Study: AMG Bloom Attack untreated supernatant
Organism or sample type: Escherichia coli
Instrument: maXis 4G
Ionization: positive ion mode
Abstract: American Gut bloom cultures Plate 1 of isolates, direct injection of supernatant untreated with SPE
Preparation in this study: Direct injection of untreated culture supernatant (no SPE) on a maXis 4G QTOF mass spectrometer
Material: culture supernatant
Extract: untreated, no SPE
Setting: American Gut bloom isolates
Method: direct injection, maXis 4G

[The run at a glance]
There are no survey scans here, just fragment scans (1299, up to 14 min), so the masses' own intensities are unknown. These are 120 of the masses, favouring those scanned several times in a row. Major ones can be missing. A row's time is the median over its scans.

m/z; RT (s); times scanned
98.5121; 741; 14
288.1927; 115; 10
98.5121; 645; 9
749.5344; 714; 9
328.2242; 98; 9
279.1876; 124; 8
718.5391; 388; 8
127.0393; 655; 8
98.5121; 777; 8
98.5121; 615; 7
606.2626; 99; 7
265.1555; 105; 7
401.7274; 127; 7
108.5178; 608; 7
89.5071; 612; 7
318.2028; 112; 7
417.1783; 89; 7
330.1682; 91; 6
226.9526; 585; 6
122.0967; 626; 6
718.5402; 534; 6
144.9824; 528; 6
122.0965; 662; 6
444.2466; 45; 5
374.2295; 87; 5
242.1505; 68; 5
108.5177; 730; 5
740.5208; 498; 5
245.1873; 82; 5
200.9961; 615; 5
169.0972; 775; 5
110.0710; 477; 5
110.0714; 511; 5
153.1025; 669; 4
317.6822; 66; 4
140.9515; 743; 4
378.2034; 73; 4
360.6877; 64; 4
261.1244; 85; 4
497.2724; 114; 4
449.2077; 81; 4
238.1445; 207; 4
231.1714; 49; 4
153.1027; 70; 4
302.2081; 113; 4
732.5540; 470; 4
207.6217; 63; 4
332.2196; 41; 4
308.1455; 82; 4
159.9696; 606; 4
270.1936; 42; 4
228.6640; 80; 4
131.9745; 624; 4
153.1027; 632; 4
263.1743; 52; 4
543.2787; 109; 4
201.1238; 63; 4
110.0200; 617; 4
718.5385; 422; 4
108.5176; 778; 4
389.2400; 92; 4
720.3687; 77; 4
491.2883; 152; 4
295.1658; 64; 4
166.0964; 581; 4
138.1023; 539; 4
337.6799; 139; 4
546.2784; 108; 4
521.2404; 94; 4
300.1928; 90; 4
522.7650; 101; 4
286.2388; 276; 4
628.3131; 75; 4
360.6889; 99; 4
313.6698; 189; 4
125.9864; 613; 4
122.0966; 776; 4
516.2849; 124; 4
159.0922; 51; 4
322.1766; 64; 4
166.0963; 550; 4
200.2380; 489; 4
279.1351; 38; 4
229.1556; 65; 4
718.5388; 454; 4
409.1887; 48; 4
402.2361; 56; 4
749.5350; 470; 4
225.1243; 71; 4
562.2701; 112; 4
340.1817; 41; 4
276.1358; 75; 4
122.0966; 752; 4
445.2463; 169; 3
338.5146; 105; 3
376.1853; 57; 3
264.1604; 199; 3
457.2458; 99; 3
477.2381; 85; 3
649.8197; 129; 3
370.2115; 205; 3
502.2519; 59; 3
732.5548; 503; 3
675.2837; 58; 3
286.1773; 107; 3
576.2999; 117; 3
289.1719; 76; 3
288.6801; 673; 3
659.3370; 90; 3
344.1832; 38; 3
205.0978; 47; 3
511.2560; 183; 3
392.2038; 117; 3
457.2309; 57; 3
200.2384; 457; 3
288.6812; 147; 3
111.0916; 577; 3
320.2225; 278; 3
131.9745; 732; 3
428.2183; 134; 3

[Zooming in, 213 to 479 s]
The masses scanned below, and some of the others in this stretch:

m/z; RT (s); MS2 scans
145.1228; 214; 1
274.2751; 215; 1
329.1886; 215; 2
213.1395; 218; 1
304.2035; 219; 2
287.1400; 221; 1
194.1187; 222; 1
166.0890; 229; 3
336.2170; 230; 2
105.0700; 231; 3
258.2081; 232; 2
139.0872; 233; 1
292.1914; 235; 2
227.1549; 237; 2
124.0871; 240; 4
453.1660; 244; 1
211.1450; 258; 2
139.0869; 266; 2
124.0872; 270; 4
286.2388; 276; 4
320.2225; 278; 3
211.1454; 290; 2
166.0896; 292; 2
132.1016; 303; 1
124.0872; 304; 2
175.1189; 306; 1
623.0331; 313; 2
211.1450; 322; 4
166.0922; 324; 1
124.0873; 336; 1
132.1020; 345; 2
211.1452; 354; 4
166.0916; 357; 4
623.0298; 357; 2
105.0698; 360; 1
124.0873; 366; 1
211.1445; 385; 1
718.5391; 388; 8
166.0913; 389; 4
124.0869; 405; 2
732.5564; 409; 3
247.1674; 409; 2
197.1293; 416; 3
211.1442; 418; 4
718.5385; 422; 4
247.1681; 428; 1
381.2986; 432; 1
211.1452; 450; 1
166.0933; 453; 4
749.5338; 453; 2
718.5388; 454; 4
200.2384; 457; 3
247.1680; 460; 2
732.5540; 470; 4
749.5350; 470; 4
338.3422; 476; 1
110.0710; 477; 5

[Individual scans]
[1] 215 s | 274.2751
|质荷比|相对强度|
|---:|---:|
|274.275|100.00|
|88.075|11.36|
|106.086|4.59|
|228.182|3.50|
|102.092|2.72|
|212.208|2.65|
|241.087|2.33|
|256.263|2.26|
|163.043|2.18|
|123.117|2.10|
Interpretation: Composition C16H36NO2+; not identified further.

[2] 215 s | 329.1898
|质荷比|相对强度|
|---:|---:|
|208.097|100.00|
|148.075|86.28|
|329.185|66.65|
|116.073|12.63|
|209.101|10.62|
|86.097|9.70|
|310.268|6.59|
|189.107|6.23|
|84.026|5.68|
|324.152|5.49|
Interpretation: Low-mass fragments fit 86.097 C5H12N+. Formula candidates: C16H29N2O3S+, score 0.15. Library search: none.

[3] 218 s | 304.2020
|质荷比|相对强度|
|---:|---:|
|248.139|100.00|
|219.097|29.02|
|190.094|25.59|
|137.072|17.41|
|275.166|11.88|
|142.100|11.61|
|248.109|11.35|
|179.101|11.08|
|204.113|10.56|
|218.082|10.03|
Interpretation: Neutral losses: C4H8 to 248.139. Formula: undetermined. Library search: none.

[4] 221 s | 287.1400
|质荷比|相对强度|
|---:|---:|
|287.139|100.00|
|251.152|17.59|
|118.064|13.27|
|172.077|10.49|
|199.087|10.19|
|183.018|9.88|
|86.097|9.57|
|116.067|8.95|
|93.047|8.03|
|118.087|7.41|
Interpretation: Fragment formulas: 199.087 C12H11N2O+, 172.077 C11H10NO+, 86.097 C5H12N+. Ion formula probably C16H19N2O3+.

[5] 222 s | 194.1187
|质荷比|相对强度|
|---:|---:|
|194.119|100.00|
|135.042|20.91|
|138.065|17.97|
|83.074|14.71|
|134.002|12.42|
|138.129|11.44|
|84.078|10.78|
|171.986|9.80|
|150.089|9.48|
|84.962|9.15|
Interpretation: Ion formula probably C11H16NO2+. A better scan would help confirm this.

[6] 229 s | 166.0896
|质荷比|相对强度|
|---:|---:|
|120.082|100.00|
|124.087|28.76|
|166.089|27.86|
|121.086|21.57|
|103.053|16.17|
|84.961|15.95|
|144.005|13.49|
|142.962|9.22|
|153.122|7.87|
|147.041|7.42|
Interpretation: Formula: undetermined. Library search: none.

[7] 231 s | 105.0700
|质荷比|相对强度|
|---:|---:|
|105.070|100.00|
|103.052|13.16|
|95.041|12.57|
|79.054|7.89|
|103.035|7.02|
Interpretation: Composition C8H9+; not identified further.

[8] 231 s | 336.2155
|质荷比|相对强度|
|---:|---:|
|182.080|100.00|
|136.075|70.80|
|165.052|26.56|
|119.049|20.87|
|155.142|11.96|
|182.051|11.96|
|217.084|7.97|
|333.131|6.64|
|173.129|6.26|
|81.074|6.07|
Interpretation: Composition C19H30NO4+; not identified further. A better scan would help confirm this.

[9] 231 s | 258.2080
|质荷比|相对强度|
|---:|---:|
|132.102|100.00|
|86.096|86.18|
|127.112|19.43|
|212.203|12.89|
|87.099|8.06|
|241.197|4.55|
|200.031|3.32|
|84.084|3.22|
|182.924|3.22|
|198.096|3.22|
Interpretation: Neutral losses: CH2O2 to 212.203. Likely formula C14H27NO3 ([M+H]+, ion C14H28NO3+). A better scan would help confirm this.
Structure candidates for C14H27NO3 [M+H]+, most likely first: 3-methyl-2-(octanoylamino)pentanoic acid, CCCCCCCC(=O)NC(C(=O)O)C(C)CC (in silico) 8%; Leu-C8:0, CCCCCCCC(=O)NC(CC(C)C)C(=O)O 4%; something else 88%

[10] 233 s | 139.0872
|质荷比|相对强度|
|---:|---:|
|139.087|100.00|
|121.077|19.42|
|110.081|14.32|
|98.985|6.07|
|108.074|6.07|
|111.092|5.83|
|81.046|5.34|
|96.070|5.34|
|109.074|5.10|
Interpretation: Neutral losses: H2O to 121.077, CO to 111.092. Likely formula C7H10N2O ([M+H]+, ion C7H11N2O+).

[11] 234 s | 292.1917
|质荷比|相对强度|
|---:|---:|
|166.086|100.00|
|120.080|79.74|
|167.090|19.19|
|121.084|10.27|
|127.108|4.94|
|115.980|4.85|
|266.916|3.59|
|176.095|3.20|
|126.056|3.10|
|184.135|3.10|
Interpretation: [M+H]+ of C17H25NO3; a weak lead is Phe-C8:0, CCCCCCCC(=O)NC(Cc1ccccc1)C(=O)O or something close to it. A better scan would help confirm this.
Structure candidates for C17H25NO3 [M+H]+, most likely first: Phe-C8:0, CCCCCCCC(=O)NC(Cc1ccccc1)C(=O)O 28%; something else 72%

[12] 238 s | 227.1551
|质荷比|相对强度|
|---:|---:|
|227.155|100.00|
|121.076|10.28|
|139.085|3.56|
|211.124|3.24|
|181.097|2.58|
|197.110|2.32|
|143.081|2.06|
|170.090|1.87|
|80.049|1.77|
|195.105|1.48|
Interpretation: Likely formula C15H18N2 ([M+H]+, ion C15H19N2+).

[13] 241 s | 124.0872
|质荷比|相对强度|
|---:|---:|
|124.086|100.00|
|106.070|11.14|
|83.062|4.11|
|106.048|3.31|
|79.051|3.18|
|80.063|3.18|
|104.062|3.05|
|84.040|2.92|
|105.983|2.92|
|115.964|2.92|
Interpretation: Composition C6H10N3+; not identified further. A better scan would help confirm this.

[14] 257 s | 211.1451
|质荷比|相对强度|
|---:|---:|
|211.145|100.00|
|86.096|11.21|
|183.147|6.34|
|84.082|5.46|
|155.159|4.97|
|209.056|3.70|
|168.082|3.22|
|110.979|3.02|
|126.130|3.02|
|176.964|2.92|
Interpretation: Assigned ions: 86.096 C5H12N+, 84.082 C5H10N+. Likely formula C11H18N2O2 ([M+H]+, ion C11H19N2O2+).

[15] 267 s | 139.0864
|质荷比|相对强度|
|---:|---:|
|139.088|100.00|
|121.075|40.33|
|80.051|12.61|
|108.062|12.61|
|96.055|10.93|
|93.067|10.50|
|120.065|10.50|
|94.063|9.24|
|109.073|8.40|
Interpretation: Neutral losses: H2O to 121.075. Likely formula C7H10N2O ([M+H]+, ion C7H11N2O+).

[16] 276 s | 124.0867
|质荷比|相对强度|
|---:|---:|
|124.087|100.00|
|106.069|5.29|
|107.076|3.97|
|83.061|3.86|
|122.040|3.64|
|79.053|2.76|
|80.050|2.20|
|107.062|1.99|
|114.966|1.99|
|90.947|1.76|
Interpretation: Fragments: 107.062 C6H7N2+, 83.061 C4H7N2+, 80.050 C5H6N+. Ion formula probably C6H10N3+.

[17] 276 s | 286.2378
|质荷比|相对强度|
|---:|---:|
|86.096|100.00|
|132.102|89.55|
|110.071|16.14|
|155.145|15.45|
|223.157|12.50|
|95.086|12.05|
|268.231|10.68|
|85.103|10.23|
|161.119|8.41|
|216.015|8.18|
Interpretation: Likely formula C16H31NO3 ([M+H]+, ion C16H32NO3+). A better scan would help confirm this.

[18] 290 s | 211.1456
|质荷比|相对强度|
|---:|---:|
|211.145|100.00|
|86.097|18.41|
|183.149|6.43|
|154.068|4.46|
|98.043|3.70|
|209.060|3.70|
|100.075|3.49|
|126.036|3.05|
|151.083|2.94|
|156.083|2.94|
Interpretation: Composition C11H19N2O2+; not identified further. A better scan would help confirm this.

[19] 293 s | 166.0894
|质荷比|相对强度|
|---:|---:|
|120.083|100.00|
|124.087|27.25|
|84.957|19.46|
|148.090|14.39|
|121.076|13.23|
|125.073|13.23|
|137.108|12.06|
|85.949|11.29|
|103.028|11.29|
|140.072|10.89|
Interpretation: Neutral losses: CH2O2 to 120.083. Formula: undetermined. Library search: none.

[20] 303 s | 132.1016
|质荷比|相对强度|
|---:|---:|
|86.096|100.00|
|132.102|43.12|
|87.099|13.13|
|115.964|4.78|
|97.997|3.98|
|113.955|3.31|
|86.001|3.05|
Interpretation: Neutral losses: CH2O2 to 86.096. [M+H]+ of C6H13NO2; a weak lead is Leucine, CC(C)CC(N)C(=O)O or something close to it.

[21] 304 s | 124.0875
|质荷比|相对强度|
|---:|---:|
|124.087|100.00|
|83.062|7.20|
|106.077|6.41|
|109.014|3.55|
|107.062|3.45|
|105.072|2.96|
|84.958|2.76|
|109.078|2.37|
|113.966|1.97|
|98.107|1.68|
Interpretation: Neutral losses: NH3 to 107.062. Composition C6H10N3+; not identified further. A better scan would help confirm this.

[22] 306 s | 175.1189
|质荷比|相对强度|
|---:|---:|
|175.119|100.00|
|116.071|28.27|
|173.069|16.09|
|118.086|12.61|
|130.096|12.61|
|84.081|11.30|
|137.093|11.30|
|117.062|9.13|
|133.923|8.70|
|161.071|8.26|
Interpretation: [M+H]+ of C6H14N4O2; best candidate, uncertain: Arginine, NC(N)=NCCCC(N)C(=O)O.

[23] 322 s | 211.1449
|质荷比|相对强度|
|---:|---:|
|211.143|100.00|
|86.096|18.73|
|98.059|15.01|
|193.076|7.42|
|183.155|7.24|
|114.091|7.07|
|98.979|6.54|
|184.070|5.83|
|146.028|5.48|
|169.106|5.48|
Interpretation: Low-mass fragments fit 86.096 C5H12N+. Possible markers: 86.096 (leucine or isoleucine immonium). Formula: undetermined. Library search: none.

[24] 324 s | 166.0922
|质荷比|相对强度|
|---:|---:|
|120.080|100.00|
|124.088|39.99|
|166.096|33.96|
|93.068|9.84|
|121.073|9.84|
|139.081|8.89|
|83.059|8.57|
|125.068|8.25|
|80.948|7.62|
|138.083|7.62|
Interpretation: Formula: undetermined. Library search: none.

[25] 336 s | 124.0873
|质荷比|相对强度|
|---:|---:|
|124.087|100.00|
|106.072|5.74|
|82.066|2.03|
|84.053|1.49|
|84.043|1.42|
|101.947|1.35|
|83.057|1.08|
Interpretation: Likely formula C6H9N3 ([M+H]+, ion C6H10N3+).

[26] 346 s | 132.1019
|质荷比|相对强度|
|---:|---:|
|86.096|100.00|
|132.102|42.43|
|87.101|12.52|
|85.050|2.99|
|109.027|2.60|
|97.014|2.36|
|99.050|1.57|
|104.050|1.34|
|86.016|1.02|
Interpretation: Neutral losses: CH2O2 to 86.096. [M+H]+ of C6H13NO2; a weak lead is Leucine, CC(C)CC(N)C(=O)O or something close to it. Class: Carboxylic acids and derivatives. A better scan would help confirm this.

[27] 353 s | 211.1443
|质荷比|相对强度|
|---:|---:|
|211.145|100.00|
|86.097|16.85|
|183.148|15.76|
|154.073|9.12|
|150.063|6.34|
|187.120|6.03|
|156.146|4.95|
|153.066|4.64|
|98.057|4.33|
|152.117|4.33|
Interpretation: Likely formula C11H18N2O2 ([M+H]+, ion C11H19N2O2+).

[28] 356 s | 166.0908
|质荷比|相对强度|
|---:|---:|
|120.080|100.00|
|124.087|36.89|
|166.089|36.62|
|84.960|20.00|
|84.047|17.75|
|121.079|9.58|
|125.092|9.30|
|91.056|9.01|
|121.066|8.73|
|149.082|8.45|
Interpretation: Formula: undetermined. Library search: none.

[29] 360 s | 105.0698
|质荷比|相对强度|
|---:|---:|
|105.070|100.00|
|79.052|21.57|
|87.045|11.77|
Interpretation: Composition C8H9+; not identified further. A better scan would help confirm this.

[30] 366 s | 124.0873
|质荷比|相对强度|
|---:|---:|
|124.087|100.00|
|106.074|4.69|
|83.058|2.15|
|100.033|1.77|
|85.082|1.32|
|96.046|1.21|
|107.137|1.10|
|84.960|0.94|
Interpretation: Ion formula probably C6H10N3+.

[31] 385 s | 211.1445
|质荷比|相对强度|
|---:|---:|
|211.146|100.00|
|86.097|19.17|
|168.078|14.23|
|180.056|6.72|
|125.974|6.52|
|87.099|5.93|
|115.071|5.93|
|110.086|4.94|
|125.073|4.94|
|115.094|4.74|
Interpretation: Likely formula C11H18N2O2 ([M+H]+, ion C11H19N2O2+).

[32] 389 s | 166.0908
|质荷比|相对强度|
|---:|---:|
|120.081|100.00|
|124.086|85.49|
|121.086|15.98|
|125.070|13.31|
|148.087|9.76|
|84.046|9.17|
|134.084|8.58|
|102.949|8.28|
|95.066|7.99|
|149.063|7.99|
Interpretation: Formula: undetermined. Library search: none.

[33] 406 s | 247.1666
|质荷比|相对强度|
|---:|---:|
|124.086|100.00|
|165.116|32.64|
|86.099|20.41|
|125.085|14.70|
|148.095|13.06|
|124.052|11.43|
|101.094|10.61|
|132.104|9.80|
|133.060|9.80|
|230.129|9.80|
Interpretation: Ion formula probably C12H19N6+.

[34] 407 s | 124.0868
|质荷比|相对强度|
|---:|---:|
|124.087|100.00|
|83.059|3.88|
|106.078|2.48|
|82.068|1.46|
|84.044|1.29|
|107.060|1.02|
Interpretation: Neutral losses: NH3 to 107.060. Composition C6H10N3+; not identified further. A better scan would help confirm this.

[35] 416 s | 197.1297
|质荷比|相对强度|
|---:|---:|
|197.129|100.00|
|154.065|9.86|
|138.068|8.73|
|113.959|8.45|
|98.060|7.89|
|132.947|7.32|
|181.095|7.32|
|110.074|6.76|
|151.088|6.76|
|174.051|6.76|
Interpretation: Neutral losses: C2H6O to 151.088. Ion formula probably C10H17N2O2+. A better scan would help confirm this.

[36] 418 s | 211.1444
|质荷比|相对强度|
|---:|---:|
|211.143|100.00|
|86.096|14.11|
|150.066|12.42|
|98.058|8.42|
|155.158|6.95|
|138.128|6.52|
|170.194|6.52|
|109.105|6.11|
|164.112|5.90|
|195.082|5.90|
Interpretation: Fragments: 138.128 C9H16N+, 86.096 C5H12N+. Likely formula C11H18N2O2 ([M+H]+, ion C11H19N2O2+).

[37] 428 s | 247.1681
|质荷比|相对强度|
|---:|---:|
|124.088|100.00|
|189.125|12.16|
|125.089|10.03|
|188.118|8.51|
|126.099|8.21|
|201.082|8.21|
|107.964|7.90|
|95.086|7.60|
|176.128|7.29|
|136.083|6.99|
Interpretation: Composition C12H19N6+; not identified further. A better scan would help confirm this.

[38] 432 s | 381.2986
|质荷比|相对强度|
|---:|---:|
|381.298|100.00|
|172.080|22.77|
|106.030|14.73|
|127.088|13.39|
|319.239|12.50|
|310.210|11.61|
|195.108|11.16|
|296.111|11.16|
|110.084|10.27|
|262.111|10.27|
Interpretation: Composition C21H42NaO4+; not identified further. This ion alone may not settle the call. Some main peaks are unassigned, so the spectrum may be mixed.

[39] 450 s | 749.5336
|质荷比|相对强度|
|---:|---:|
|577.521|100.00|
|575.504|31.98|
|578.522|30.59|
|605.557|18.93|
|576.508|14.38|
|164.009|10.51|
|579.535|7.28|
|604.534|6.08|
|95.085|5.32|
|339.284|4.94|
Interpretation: Peaks explained: 577.521 C37H69O4+, 575.504 C37H67O4+. Likely formula C40H77O10P ([M+H]+, ion C40H78O10P+).

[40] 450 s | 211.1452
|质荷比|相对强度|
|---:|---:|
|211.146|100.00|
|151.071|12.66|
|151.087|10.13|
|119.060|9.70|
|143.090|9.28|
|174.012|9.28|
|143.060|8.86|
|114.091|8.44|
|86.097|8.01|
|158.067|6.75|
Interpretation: Fragment formulas: 151.087 C8H11N2O+, 114.091 C6H12NO+, 86.097 C5H12N+. Ion formula probably C11H19N2O2+.

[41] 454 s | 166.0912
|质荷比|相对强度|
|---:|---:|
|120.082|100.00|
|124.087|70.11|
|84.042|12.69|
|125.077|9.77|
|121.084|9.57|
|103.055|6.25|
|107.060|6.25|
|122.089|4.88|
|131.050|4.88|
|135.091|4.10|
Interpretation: Formula: undetermined. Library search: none.

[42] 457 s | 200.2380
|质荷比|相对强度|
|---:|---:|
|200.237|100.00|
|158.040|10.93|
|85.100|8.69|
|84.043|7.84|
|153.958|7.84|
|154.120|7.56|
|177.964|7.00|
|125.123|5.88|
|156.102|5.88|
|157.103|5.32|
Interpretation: Ion formula probably C13H30N+.

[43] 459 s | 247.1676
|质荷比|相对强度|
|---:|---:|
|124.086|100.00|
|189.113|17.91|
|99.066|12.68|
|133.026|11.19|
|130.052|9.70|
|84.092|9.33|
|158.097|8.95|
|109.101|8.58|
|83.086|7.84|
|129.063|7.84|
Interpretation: Composition C12H19N6+; not identified further. A better scan would help confirm this.

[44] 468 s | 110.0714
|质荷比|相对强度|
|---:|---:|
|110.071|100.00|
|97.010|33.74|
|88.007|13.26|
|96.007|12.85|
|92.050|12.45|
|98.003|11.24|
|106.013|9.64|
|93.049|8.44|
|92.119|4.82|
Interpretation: Ion formula probably C5H8N3+. A better scan would help confirm this.

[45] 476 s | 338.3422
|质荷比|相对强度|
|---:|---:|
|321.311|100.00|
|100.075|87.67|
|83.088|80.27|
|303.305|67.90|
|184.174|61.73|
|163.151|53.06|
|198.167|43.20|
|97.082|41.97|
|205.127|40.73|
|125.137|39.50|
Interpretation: Neutral losses: H2O + NH3 to 303.305. Formula: undetermined. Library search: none.

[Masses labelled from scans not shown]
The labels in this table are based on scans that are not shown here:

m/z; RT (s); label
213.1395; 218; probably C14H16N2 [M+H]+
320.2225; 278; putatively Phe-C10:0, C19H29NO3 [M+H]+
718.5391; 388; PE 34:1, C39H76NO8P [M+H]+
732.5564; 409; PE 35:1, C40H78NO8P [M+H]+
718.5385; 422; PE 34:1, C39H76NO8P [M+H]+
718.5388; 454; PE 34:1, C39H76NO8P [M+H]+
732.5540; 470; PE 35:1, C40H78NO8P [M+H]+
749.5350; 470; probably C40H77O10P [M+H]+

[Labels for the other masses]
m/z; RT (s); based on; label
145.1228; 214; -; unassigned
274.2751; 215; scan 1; probably C16H36NO2+
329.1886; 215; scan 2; unassigned
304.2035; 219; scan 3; unassigned
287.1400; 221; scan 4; tentatively C16H19N2O3+
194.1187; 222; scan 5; tentatively C11H16NO2+
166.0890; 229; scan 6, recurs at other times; unassigned (perhaps background, or a peak's tail)
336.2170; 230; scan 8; probably C19H30NO4+
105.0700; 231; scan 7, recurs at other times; probably C8H9+ (perhaps background, or a peak's tail)
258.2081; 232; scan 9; probably C14H27NO3 [M+H]+
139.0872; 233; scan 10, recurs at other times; probably C7H10N2O [M+H]+ (perhaps background, or a peak's tail)
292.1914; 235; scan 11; tentatively Phe-C8:0 or an isomer, C17H25NO3 [M+H]+
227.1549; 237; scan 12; probably C15H18N2 [M+H]+
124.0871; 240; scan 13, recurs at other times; probably C6H10N3+ (perhaps background, or a peak's tail)
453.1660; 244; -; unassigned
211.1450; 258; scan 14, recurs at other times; probably C11H18N2O2 [M+H]+ (perhaps background, or a peak's tail)
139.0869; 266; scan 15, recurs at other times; probably C7H10N2O [M+H]+ (perhaps background, or a peak's tail)
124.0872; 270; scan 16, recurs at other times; tentatively C6H10N3+ (perhaps background, or a peak's tail)
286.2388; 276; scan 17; probably C16H31NO3 [M+H]+
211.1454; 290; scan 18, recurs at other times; probably C11H19N2O2+ (perhaps background, or a peak's tail)
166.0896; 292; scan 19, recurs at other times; unassigned (perhaps background, or a peak's tail)
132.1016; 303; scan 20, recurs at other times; tentatively Leucine or an isomer, C6H13NO2 [M+H]+ (perhaps background, or a peak's tail)
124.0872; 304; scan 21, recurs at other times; probably C6H10N3+ (perhaps background, or a peak's tail)
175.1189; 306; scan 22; tentatively Arginine, C6H14N4O2 [M+H]+
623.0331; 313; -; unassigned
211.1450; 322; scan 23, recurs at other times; unassigned (perhaps background, or a peak's tail)
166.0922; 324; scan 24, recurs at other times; unassigned (perhaps background, or a peak's tail)
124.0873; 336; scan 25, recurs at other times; probably C6H9N3 [M+H]+ (perhaps background, or a peak's tail)
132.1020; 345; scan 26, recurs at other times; tentatively Leucine or an isomer, C6H13NO2 [M+H]+ (perhaps background, or a peak's tail)
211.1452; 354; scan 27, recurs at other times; probably C11H18N2O2 [M+H]+ (perhaps background, or a peak's tail)
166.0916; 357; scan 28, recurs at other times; unassigned (perhaps background, or a peak's tail)
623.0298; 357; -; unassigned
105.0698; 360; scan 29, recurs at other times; probably C8H9+ (perhaps background, or a peak's tail)
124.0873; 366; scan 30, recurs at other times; tentatively C6H10N3+ (perhaps background, or a peak's tail)
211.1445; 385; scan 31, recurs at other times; probably C11H18N2O2 [M+H]+ (perhaps background, or a peak's tail)
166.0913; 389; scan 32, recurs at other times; unassigned (perhaps background, or a peak's tail)
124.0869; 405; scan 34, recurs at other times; probably C6H10N3+ (perhaps background, or a peak's tail)
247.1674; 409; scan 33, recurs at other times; tentatively C12H19N6+ (perhaps background, or a peak's tail)
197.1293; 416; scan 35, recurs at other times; tentatively C10H17N2O2+ (perhaps background, or a peak's tail)
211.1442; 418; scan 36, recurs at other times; probably C11H18N2O2 [M+H]+ (perhaps background, or a peak's tail)
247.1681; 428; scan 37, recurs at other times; probably C12H19N6+ (perhaps background, or a peak's tail)
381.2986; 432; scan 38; probably C21H42NaO4+ (the spectrum may be mixed)
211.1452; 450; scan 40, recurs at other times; tentatively C11H19N2O2+ (perhaps background, or a peak's tail)
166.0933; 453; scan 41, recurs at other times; unassigned (perhaps background, or a peak's tail)
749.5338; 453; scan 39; probably C40H77O10P [M+H]+
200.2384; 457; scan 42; tentatively C13H30N+
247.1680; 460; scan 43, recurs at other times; probably C12H19N6+ (perhaps background, or a peak's tail)
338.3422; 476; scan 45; unassigned
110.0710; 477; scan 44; tentatively C5H8N3+